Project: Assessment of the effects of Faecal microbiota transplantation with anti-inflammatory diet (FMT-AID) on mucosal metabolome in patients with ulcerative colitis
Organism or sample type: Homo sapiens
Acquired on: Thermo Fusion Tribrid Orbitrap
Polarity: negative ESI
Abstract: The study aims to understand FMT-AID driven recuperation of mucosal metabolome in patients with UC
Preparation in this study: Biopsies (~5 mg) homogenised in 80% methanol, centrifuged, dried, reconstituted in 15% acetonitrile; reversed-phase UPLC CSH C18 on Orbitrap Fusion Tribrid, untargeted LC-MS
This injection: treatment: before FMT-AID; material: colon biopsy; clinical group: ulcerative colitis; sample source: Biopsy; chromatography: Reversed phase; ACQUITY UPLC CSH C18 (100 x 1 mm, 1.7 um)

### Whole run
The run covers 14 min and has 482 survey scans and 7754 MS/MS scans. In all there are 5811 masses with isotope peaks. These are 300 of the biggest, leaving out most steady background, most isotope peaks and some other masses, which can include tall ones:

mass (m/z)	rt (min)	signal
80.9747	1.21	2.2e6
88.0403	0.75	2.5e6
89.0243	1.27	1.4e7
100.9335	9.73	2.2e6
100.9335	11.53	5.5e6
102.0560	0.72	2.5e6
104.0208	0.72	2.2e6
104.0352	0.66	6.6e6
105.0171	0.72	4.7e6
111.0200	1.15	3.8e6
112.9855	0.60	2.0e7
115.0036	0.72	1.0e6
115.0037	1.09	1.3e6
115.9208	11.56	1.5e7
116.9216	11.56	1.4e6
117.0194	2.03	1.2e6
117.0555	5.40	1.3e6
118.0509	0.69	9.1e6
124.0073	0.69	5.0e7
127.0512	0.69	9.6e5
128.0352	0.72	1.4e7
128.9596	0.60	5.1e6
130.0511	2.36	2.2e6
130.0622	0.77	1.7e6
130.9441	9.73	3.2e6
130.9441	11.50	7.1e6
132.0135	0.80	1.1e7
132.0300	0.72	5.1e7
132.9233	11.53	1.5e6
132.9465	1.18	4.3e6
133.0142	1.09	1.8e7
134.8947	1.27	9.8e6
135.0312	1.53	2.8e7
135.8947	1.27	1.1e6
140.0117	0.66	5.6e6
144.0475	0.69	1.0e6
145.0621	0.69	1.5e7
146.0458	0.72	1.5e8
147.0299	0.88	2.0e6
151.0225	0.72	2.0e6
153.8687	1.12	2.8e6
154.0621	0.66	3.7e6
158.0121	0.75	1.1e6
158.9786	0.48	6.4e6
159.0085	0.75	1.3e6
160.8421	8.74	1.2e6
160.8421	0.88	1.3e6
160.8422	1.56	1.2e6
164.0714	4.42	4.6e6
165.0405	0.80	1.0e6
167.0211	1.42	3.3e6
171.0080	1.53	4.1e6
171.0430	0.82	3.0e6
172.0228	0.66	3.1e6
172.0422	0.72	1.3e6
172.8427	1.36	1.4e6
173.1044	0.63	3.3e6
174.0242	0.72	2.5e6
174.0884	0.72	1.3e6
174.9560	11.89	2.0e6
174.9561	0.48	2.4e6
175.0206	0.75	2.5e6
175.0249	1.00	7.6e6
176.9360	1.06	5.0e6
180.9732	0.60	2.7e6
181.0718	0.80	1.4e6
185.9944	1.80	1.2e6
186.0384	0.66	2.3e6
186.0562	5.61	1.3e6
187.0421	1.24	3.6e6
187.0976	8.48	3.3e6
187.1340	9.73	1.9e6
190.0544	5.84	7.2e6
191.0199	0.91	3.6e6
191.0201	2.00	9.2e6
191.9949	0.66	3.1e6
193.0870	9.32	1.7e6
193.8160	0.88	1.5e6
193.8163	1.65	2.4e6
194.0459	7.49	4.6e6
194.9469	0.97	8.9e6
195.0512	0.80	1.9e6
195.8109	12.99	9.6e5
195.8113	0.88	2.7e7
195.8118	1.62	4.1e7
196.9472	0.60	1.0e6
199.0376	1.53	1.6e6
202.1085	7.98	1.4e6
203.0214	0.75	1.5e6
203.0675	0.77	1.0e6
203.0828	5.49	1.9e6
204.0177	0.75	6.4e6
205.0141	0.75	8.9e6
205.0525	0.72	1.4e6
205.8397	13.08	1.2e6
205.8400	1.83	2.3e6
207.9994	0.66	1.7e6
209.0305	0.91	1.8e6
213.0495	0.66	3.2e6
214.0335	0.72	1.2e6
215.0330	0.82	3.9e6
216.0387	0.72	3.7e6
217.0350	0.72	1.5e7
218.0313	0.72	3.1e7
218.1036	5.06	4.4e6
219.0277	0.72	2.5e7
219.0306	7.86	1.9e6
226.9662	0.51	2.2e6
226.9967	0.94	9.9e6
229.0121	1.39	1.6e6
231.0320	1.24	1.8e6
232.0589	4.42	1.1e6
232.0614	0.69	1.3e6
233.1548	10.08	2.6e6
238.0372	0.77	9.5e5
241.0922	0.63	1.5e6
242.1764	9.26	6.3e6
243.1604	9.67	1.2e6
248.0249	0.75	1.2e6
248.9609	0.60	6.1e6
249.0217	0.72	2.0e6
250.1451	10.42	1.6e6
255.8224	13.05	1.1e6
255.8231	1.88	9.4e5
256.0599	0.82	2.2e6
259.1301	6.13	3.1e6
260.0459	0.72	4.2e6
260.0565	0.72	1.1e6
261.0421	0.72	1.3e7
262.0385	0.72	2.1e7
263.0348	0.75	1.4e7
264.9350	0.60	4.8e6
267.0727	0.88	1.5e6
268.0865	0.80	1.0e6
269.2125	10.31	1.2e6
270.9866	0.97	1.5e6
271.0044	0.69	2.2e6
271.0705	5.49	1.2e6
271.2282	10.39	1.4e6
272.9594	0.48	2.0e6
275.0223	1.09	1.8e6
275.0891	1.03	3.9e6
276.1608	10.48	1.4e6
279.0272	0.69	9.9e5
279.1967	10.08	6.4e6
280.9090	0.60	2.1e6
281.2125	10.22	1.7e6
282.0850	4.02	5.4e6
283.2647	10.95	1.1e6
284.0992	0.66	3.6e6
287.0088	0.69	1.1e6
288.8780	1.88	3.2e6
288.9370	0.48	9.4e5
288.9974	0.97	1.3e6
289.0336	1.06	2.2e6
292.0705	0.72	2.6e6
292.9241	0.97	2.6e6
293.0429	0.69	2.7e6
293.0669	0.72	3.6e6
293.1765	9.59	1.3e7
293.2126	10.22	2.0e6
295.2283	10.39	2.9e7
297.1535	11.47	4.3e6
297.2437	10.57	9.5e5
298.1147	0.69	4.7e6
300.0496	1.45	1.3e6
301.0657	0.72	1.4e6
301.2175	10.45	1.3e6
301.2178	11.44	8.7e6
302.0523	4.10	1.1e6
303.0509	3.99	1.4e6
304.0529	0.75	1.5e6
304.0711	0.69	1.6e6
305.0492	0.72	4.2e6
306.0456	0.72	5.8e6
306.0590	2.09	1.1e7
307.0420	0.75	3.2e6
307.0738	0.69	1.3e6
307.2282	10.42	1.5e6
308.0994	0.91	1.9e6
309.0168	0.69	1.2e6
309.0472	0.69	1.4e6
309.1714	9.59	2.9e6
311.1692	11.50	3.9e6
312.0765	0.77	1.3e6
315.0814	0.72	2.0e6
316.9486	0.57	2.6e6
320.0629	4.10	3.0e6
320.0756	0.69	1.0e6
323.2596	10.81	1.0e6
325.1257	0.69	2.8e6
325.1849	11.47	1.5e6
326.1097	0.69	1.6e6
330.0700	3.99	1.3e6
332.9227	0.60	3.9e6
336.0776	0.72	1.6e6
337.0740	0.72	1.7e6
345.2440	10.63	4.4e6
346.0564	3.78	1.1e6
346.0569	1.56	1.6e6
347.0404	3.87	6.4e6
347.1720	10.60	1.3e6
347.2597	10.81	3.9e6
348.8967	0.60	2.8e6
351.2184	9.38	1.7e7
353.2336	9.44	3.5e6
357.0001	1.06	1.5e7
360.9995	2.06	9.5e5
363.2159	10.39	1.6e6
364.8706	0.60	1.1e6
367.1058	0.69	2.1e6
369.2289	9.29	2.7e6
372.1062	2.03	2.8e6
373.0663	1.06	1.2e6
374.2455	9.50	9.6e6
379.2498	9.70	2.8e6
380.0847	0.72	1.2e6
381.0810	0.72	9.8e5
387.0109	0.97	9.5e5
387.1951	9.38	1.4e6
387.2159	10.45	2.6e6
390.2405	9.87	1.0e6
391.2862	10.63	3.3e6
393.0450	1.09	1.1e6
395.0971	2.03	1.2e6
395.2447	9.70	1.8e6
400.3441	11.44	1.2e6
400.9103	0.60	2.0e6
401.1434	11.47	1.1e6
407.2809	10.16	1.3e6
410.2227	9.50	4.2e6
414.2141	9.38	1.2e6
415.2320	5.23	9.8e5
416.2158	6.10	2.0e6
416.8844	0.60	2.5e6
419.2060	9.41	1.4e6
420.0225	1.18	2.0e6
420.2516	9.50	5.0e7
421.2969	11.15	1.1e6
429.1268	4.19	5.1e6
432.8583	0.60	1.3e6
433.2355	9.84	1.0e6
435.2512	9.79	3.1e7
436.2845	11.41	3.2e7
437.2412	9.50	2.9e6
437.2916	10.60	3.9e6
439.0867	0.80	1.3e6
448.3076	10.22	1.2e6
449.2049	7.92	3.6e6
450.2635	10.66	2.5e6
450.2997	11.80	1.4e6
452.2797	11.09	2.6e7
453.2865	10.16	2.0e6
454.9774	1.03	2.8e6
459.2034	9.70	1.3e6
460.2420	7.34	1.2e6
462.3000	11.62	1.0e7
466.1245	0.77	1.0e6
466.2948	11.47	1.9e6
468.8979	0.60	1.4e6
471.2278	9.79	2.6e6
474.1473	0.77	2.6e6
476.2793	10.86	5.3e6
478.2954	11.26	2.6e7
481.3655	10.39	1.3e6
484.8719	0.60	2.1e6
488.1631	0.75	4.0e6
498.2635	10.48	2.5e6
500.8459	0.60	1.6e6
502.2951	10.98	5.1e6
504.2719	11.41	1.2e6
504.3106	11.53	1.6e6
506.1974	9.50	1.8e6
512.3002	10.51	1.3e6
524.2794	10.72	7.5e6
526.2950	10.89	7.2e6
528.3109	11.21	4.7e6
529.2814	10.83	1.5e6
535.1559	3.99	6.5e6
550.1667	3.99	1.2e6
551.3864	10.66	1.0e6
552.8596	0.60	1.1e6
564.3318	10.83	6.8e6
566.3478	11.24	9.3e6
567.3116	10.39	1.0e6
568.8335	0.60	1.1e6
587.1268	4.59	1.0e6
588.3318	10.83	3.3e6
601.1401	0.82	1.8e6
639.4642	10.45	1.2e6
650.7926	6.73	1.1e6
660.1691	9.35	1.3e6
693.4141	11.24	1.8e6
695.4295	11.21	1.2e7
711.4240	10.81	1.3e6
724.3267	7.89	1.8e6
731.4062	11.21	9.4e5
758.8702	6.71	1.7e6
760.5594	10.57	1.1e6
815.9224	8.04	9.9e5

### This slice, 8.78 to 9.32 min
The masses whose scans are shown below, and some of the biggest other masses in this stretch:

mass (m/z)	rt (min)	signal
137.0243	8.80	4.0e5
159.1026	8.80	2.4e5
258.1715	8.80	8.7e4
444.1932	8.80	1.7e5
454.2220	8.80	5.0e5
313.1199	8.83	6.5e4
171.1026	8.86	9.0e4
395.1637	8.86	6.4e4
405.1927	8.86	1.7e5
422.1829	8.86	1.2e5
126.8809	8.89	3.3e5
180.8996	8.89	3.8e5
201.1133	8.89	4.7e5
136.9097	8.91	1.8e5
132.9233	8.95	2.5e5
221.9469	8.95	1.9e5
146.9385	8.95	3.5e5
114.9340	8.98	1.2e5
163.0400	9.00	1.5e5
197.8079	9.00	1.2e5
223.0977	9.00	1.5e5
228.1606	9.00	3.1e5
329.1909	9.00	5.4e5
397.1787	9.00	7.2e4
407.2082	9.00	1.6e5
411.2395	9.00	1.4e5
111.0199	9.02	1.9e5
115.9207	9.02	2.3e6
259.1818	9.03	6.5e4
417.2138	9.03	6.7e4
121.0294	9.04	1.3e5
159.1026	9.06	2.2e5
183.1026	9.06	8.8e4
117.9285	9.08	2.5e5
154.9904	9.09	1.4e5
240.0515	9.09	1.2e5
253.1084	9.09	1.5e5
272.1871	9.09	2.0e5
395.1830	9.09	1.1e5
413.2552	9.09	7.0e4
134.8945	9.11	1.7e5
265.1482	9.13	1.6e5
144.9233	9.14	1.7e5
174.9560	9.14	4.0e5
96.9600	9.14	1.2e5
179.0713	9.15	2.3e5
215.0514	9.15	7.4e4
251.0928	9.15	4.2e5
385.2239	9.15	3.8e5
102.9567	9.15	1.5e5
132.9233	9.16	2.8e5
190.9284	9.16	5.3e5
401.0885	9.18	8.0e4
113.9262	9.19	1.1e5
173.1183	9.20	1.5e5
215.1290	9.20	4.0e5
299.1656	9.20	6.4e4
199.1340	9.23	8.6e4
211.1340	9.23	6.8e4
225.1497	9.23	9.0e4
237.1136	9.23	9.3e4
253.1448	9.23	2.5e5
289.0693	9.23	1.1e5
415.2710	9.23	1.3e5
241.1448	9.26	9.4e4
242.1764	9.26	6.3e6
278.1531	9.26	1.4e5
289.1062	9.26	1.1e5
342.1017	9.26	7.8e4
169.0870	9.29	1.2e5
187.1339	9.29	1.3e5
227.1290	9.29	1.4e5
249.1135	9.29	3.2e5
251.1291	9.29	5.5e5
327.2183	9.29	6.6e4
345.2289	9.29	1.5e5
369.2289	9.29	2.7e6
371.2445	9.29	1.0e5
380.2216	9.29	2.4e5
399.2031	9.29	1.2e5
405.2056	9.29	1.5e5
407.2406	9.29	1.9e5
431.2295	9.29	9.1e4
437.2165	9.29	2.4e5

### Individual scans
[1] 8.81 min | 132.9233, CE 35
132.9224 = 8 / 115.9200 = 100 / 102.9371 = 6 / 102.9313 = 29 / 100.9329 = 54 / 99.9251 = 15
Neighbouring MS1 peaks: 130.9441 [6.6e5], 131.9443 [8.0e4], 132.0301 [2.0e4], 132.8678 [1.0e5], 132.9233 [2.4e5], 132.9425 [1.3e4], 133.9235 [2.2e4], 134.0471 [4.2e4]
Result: Likely inorganic or metal-containing ion.

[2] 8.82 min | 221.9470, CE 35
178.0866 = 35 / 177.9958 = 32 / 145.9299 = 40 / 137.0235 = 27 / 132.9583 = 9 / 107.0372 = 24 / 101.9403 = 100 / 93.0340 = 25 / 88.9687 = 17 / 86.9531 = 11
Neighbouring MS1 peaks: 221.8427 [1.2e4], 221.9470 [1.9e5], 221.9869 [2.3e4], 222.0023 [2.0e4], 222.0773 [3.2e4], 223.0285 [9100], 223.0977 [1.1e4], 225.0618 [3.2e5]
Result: Likely iron adduct ion: FeC4H6O7-.

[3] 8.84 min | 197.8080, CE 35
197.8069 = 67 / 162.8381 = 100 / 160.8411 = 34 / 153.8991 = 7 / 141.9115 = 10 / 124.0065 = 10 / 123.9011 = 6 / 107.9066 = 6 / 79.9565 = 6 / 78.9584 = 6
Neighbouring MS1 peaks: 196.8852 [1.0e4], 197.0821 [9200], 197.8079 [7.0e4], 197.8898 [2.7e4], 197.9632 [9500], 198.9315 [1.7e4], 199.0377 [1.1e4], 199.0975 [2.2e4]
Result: Likely inorganic or metal-containing ion. This scan alone may not settle the call. The spectrum may be mixed.

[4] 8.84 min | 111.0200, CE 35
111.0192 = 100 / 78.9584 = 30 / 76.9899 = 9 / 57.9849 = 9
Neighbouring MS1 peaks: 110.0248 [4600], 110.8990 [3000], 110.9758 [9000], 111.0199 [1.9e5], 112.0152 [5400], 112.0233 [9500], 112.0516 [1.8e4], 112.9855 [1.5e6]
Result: Ion formula probably C4H3N2O2-.

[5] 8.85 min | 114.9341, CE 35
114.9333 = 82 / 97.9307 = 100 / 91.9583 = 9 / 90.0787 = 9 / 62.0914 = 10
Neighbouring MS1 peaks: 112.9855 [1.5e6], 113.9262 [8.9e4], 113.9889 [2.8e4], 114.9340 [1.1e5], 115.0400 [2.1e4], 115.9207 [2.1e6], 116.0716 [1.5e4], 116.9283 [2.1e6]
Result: Likely inorganic or metal-containing ion.

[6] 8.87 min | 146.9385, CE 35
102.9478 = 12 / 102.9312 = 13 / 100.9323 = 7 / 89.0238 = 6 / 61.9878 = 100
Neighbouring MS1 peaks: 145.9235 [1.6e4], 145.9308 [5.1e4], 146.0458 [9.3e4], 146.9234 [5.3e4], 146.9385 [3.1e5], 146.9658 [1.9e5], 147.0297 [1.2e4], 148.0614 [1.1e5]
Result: Losses from the precursor: CO2 to 102.9478.

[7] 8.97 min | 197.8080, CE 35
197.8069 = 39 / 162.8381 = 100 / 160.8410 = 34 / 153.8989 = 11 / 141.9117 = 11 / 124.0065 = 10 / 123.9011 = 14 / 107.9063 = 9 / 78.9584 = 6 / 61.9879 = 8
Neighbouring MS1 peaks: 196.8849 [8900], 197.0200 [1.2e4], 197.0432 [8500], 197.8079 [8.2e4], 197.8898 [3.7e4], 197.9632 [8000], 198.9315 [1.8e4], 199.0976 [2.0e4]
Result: Likely inorganic or metal-containing ion. This scan alone may not settle the call. The spectrum may be mixed.

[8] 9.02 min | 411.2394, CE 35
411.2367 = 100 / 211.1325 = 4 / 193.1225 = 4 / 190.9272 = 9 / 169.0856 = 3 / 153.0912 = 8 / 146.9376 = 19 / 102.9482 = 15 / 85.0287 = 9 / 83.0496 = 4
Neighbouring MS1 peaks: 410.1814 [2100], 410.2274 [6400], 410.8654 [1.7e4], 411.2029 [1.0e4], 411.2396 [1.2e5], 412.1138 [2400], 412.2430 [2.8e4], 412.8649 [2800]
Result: Ion formula probably C22H35O7-.

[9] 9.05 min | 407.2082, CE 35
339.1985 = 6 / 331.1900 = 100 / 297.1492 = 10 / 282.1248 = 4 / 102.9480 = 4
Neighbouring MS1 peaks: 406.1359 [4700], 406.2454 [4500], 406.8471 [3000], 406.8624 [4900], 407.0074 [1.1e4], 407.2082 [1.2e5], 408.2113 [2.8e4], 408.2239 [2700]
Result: Ion formula C22H31O7-; adduct and structure open. Likely class: Steroids and steroid derivatives. This scan alone may not settle the call.
Annotated peaks:
331.1900 = C20H27O4- loss of C2H4O3
297.1492 = C19H21O3-
Structure candidates for C21H30O5 [M+HCOO]-, most likely first:
Hydrocortisone, CC12CCC(=O)C=C1CCC1C2C(O)CC2(C)C1CCC2(O)C(=O)CO 0.24
CC12CCC(=O)C=C1C(O)CC1C2CCC2(C)C1CCC2(O)C(=O)CO 0.03
CC12CCC(=O)C=C1CCC1C2CCC2(C)C(O)(C(=O)CO)CCC12O 0.03
none of these 0.70

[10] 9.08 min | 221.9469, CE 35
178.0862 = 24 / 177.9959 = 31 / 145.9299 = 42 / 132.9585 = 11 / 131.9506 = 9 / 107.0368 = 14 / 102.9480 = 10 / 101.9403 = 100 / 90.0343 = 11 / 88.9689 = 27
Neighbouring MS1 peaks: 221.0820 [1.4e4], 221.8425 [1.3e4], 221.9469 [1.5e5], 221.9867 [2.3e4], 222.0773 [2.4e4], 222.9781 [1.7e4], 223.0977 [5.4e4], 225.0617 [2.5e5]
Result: Likely inorganic or metal-containing ion.

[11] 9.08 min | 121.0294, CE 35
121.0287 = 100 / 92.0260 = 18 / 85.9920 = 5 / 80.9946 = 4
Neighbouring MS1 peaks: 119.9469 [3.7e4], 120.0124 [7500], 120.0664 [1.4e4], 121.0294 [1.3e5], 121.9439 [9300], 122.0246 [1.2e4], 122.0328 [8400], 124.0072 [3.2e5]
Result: C7H5O2-; most likely C7H6O2 as [M-H]-. No structure assigned.
Annotated peaks:
121.0287 = precursor
92.0260 = C6H4O-•
Structure candidates for C7H6O2 [M-H]-, most likely first:
4-hydroxybenzaldehyde, O=Cc1ccc(O)cc1 0.34
2-Hydroxybenzaldehyde, O=Cc1ccccc1O 0.08
none of these 0.58

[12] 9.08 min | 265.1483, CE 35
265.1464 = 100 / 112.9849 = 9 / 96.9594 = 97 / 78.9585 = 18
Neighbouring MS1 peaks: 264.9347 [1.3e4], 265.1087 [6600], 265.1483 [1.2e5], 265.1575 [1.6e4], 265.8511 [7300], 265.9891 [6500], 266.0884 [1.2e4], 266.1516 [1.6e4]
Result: C12H25O4S-; most likely C12H26O4S as [M-H]-. No structure assigned. Likely class: Organic sulfuric acids and derivatives. This scan alone may not settle the call.
Annotated peaks:
265.1464 = precursor
96.9594 = HO4S-

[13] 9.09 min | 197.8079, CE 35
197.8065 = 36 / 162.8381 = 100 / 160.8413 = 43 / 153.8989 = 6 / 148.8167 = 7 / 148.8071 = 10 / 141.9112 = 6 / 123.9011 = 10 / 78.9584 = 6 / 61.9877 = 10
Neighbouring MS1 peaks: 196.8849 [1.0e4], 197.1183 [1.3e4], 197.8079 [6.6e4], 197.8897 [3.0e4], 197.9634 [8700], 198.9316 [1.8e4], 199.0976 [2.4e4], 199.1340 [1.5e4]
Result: Likely inorganic or metal-containing ion. This scan alone may not settle the call. The spectrum may be mixed.

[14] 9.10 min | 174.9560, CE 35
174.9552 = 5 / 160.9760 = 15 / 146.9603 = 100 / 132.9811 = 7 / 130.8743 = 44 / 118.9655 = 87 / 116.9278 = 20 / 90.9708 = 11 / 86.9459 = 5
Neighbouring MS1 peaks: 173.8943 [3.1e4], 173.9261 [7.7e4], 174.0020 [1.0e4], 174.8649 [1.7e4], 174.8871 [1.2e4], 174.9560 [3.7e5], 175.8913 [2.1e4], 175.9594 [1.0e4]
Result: Likely calcium adduct ion: CaC3H3O6-.

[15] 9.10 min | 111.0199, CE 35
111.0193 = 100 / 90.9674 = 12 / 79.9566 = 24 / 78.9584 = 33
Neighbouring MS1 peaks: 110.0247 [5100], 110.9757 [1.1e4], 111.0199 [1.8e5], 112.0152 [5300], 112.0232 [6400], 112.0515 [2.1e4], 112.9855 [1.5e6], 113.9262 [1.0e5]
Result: Ion formula probably C4H3N2O2-.

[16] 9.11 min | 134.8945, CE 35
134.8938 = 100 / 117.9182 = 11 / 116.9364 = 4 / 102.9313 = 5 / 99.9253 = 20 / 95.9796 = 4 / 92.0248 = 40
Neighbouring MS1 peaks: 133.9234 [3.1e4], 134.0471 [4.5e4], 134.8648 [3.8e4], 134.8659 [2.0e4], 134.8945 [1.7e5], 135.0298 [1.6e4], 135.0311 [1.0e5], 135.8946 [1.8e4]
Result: Likely inorganic or metal-containing ion. This scan alone may not settle the call. The spectrum may be mixed.

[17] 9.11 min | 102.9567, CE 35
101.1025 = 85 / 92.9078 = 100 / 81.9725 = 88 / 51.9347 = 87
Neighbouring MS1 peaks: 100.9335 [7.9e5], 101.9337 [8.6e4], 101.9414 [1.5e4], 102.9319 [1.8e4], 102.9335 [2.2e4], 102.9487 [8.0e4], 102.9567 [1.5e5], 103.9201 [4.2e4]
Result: Likely inorganic or metal-containing ion.

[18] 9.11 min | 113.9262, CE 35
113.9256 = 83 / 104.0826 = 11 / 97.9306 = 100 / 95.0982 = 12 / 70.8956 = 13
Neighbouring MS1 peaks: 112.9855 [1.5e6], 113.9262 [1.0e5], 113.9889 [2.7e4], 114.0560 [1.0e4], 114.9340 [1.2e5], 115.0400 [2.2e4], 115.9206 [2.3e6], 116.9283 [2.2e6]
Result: Likely inorganic or metal-containing ion.

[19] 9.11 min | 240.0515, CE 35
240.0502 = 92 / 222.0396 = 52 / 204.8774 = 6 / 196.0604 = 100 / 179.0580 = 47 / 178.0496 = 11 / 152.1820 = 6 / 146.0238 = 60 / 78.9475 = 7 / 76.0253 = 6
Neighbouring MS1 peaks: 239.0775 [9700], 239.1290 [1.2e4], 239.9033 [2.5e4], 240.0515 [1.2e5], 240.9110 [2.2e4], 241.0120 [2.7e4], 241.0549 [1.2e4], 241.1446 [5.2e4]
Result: Ion formula C10H10NO6-; adduct and structure open.
Annotated peaks:
240.0502 = precursor
222.0396 = C10H8NO5- loss of H2O
196.0604 = C9H10NO4- loss of CO2
179.0580 = C9H9NO3-•
178.0496 = C9H8NO3- loss of CH2O3

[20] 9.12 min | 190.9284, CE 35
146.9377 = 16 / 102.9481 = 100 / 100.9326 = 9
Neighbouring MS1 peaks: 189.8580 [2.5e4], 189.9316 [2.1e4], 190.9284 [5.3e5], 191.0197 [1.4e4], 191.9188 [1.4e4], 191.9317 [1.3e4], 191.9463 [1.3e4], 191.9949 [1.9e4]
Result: Likely inorganic or metal-containing ion.

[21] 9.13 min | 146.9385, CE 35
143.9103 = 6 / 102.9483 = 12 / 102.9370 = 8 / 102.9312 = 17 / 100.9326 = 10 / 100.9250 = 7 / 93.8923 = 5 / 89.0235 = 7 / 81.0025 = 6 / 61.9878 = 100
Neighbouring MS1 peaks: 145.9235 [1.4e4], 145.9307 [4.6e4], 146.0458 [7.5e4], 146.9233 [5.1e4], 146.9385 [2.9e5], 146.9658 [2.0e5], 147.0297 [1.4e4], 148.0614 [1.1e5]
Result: Not annotated. The spectrum may be mixed.

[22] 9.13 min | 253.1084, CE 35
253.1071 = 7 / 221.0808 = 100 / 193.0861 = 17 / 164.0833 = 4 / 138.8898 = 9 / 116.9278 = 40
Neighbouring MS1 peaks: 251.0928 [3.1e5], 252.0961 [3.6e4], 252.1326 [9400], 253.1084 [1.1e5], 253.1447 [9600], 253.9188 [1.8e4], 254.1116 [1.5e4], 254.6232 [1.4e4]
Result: Ion formula C13H17O5-; adduct and structure open.
Annotated peaks:
253.1071 = precursor
221.0808 = C12H13O4- loss of CH4O
193.0861 = C11H13O3- loss of C2H4O2

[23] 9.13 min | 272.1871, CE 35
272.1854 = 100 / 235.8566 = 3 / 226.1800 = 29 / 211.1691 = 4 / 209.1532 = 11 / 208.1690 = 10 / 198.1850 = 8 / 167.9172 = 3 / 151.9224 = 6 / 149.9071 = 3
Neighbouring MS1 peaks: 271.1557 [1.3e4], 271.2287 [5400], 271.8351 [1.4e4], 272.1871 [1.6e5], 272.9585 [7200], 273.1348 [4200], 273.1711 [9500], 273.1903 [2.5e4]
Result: Ion formula C14H26NO4-; adduct and structure open.
Annotated peaks:
272.1854 = precursor
226.1800 = C13H24NO2- loss of CH2O2
211.1691 = C13H23O2- loss of CH3NO2
209.1532 = C13H21O2- loss of CH5NO2
208.1690 = C13H22NO- loss of CH2O2 + H2O
198.1850 = C12H24NO- loss of C2H2O3

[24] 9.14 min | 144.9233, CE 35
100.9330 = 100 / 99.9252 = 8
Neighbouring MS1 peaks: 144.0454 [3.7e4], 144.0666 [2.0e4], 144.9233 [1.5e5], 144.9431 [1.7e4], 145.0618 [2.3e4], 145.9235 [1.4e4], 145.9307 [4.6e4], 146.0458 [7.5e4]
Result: Likely inorganic or metal-containing ion.

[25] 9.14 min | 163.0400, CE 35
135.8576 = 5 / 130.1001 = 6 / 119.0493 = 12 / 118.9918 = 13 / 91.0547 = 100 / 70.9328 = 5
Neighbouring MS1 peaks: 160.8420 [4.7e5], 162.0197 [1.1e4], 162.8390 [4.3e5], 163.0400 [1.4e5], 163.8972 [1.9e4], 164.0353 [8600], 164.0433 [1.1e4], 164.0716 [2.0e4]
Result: Likely Phenylpyruvic acid, O=C(O)C(=O)Cc1ccccc1 (C9H8O3, [M-H]-). Likely class: Benzene and substituted derivatives. The spectrum may be mixed.
Annotated peaks:
119.0493 = C8H7O- loss of CO2
91.0547 = C7H7- from *Cc1ccccc1
Structure candidates for C9H8O3 [M-H]-, most likely first:
Phenylpyruvic acid, O=C(O)C(=O)Cc1ccccc1 0.87
none of these 0.13

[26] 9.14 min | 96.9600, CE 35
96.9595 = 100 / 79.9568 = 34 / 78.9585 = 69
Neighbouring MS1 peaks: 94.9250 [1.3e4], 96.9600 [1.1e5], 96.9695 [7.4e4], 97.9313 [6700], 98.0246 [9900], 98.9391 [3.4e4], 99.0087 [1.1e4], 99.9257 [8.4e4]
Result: Likely inorganic or metal-containing ion.

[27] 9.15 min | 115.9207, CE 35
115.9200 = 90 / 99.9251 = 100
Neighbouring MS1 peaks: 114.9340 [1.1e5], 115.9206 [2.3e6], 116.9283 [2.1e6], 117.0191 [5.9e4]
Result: Likely inorganic or metal-containing ion. This scan alone may not settle the call.

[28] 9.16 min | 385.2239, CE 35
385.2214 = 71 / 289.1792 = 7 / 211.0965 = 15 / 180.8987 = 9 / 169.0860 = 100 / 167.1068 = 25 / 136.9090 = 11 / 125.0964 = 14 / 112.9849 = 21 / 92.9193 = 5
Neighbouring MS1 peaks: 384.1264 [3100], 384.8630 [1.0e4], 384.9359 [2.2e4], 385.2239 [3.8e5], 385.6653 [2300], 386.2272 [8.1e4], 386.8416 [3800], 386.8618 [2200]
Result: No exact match. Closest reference: TXB2, CCCCCC(O)C=CC1OC(O)CC(O)C1CC=CCCCC(=O)O ([M-H]- 369.2283), shifted by +15.9949 (+O). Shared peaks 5, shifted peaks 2. Formula C20H34O7, [M-H]-. The link is tentative.
Annotated peaks:
385.2214 = precursor
289.1792 = C18H25O3-
211.0965 = C11H15O4-
169.0860 = C9H13O3-
167.1068 = C10H15O2-
125.0964 = C8H13O-

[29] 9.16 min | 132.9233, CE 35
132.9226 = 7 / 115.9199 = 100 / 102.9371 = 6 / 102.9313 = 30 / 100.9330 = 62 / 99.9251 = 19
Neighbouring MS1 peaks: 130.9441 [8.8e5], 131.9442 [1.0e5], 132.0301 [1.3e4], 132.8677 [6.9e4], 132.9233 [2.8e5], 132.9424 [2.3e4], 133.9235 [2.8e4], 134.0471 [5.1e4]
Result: Likely inorganic or metal-containing ion.

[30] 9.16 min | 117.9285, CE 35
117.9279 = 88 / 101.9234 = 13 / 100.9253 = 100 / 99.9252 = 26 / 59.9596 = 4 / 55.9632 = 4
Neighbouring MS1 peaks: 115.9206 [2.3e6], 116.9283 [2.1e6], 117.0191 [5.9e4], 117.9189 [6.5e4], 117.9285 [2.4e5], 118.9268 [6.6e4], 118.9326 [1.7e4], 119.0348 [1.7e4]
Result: Likely inorganic or metal-containing ion. This scan alone may not settle the call.

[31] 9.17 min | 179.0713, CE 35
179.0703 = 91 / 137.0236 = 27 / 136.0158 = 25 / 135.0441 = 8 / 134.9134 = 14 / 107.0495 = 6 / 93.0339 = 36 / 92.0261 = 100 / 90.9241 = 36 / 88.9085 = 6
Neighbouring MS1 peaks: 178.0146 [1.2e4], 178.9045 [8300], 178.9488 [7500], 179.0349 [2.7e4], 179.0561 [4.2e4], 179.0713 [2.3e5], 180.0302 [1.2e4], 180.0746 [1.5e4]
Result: C10H11O3-; most likely C10H12O3 as [M-H]-. No structure assigned. Likely class: Benzene and substituted derivatives.
Annotated peaks:
179.0703 = precursor
137.0236 = C7H5O3- loss of C3H6
136.0158 = C7H4O3-•
135.0441 = C8H7O2- loss of C2H4O
107.0495 = C7H7O- loss of C3H4O2
93.0339 = C6H5O- loss of C4H6O2
92.0261 = C6H4O-•
Structure candidates for C10H12O3 [M-H]-, most likely first:
Propylparaben, CCCOC(=O)c1ccc(O)cc1 0.26
propyl 3-hydroxybenzoate, CCCOC(=O)c1cccc(O)c1 0.25
Propyl 2-furanacrylate, CCCOC(=O)C=Cc1ccco1 0.07
Isopropylparaben, CC(C)OC(=O)c1ccc(O)cc1 0.04
none of these 0.38

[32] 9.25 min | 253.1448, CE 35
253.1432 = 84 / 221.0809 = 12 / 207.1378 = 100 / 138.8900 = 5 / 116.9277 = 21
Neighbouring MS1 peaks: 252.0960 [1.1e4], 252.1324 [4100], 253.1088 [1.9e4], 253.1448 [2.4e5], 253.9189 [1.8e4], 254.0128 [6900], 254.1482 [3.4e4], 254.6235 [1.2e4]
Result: Ion formula C14H21O4-; adduct and structure open.
Annotated peaks:
253.1432 = precursor
207.1378 = C13H19O2- loss of CH2O2

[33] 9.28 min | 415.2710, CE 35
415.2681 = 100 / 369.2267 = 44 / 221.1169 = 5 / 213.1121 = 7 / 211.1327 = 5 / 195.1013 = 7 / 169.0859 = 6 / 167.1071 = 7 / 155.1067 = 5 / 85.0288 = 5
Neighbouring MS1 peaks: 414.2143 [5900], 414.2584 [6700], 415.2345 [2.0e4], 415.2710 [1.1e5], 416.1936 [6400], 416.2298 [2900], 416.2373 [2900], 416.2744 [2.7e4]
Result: Ion formula probably C22H39O7-.
Annotated peaks:
415.2681 = precursor
369.2267 = C20H33O6- loss of C2H6O
221.1169 = C13H17O3-
213.1121 = C11H17O4-
211.1327 = C12H19O3-
195.1013 = C11H15O3-
169.0859 = C9H13O3-
167.1071 = C10H15O2-
155.1067 = C9H15O2-
85.0288 = C4H5O2-

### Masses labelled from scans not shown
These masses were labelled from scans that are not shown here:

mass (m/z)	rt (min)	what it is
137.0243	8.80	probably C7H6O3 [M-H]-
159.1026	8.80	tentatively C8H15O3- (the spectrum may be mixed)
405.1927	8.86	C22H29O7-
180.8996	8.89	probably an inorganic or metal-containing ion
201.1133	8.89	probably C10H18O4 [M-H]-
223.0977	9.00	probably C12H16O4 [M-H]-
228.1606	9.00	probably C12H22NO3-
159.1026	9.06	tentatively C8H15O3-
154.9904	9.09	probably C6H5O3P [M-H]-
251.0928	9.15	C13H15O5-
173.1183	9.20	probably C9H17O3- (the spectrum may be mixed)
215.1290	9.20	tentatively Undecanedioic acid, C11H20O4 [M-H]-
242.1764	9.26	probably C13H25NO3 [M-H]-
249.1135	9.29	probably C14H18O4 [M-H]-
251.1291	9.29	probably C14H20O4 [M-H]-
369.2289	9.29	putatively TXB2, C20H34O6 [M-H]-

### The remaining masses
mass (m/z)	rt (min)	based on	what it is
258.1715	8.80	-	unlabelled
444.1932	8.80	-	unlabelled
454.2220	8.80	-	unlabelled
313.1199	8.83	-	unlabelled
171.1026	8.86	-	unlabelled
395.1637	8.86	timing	probably [M+Cl]- of the molecule that gives 405.1927 (C21H28O5)
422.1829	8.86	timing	probably [M+NO3]- of the molecule that gives 405.1927 (C21H28O5)
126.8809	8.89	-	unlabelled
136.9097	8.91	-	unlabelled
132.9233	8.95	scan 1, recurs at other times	probably an inorganic or metal-containing ion (perhaps background, or a peak's tail)
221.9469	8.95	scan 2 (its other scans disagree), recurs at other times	probably an iron adduct ion (perhaps background, or a peak's tail)
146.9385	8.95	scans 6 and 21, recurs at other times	unlabelled (perhaps background, or a peak's tail)
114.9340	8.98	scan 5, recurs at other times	probably an inorganic or metal-containing ion (perhaps background, or a peak's tail)
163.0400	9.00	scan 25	likely Phenylpyruvic acid, C9H8O3 [M-H]- (the spectrum may be mixed)
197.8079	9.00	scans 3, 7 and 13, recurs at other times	probably an inorganic or metal-containing ion (perhaps background, or a peak's tail)
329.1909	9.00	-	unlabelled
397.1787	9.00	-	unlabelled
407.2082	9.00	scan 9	probably C22H31O7-
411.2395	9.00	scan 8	tentatively C22H35O7-
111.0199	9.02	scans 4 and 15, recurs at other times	tentatively C4H3N2O2- (perhaps background, or a peak's tail)
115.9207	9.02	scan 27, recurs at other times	probably an inorganic or metal-containing ion (perhaps background, or a peak's tail)
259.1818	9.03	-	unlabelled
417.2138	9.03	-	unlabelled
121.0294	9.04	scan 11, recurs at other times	probably C7H6O2 [M-H]- (perhaps background, or a peak's tail)
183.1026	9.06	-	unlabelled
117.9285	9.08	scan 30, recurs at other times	probably an inorganic or metal-containing ion (perhaps background, or a peak's tail)
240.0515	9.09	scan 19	C10H10NO6-
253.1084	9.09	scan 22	C13H17O5-
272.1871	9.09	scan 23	C14H26NO4-
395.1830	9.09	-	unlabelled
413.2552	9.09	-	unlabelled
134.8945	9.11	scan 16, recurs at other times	probably an inorganic or metal-containing ion (perhaps background, or a peak's tail)
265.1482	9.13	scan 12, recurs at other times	probably C12H26O4S [M-H]- (perhaps background, or a peak's tail)
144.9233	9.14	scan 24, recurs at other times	probably an inorganic or metal-containing ion (perhaps background, or a peak's tail)
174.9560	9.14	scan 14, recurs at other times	probably a calcium adduct ion (perhaps background, or a peak's tail)
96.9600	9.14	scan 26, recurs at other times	probably an inorganic or metal-containing ion (perhaps background, or a peak's tail)
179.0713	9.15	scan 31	probably C10H12O3 [M-H]-
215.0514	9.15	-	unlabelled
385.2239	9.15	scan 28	probably C20H34O7 [M-H]-
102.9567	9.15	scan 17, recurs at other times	probably an inorganic or metal-containing ion (perhaps background, or a peak's tail)
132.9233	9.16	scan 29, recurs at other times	probably an inorganic or metal-containing ion (perhaps background, or a peak's tail)
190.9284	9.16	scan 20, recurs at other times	probably an inorganic or metal-containing ion (perhaps background, or a peak's tail)
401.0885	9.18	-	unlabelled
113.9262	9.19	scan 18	probably an inorganic or metal-containing ion
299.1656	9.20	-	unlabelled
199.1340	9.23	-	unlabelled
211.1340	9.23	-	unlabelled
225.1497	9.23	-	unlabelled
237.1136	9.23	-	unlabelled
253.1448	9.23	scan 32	C14H21O4-
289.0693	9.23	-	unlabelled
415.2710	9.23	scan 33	tentatively C22H39O7-
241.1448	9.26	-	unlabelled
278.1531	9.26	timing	probably [M+Cl]- of the molecule that gives 242.1764 (C13H25NO3)
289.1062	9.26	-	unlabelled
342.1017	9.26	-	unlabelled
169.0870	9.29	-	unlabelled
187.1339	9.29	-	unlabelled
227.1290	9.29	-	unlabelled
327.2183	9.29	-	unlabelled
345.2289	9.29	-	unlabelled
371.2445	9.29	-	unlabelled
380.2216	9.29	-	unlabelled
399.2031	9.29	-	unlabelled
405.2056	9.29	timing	probably [M+Cl]- of the molecule that gives 369.2289 (putatively TXB2)
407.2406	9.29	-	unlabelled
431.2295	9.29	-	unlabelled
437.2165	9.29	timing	probably [M-H+HCOONa]- of the molecule that gives 369.2289 (putatively TXB2)

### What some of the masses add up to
- At 8.86 min, 3 masses probably come from one molecule, C21H28O5: 405.1927 [M+HCOO]-, 395.1637 [M+Cl]- and 422.1829 [M+NO3]-.
- At 9.26 min, 2 masses probably come from one molecule, C13H25NO3: 242.1764 [M-H]- and 278.1531 [M+Cl]-.
- At 9.29 min, 3 masses probably come from one molecule, putatively TXB2 (C20H34O6): 369.2289 [M-H]-, 405.2056 [M+Cl]- and 437.2165 [M-H+HCOONa]-.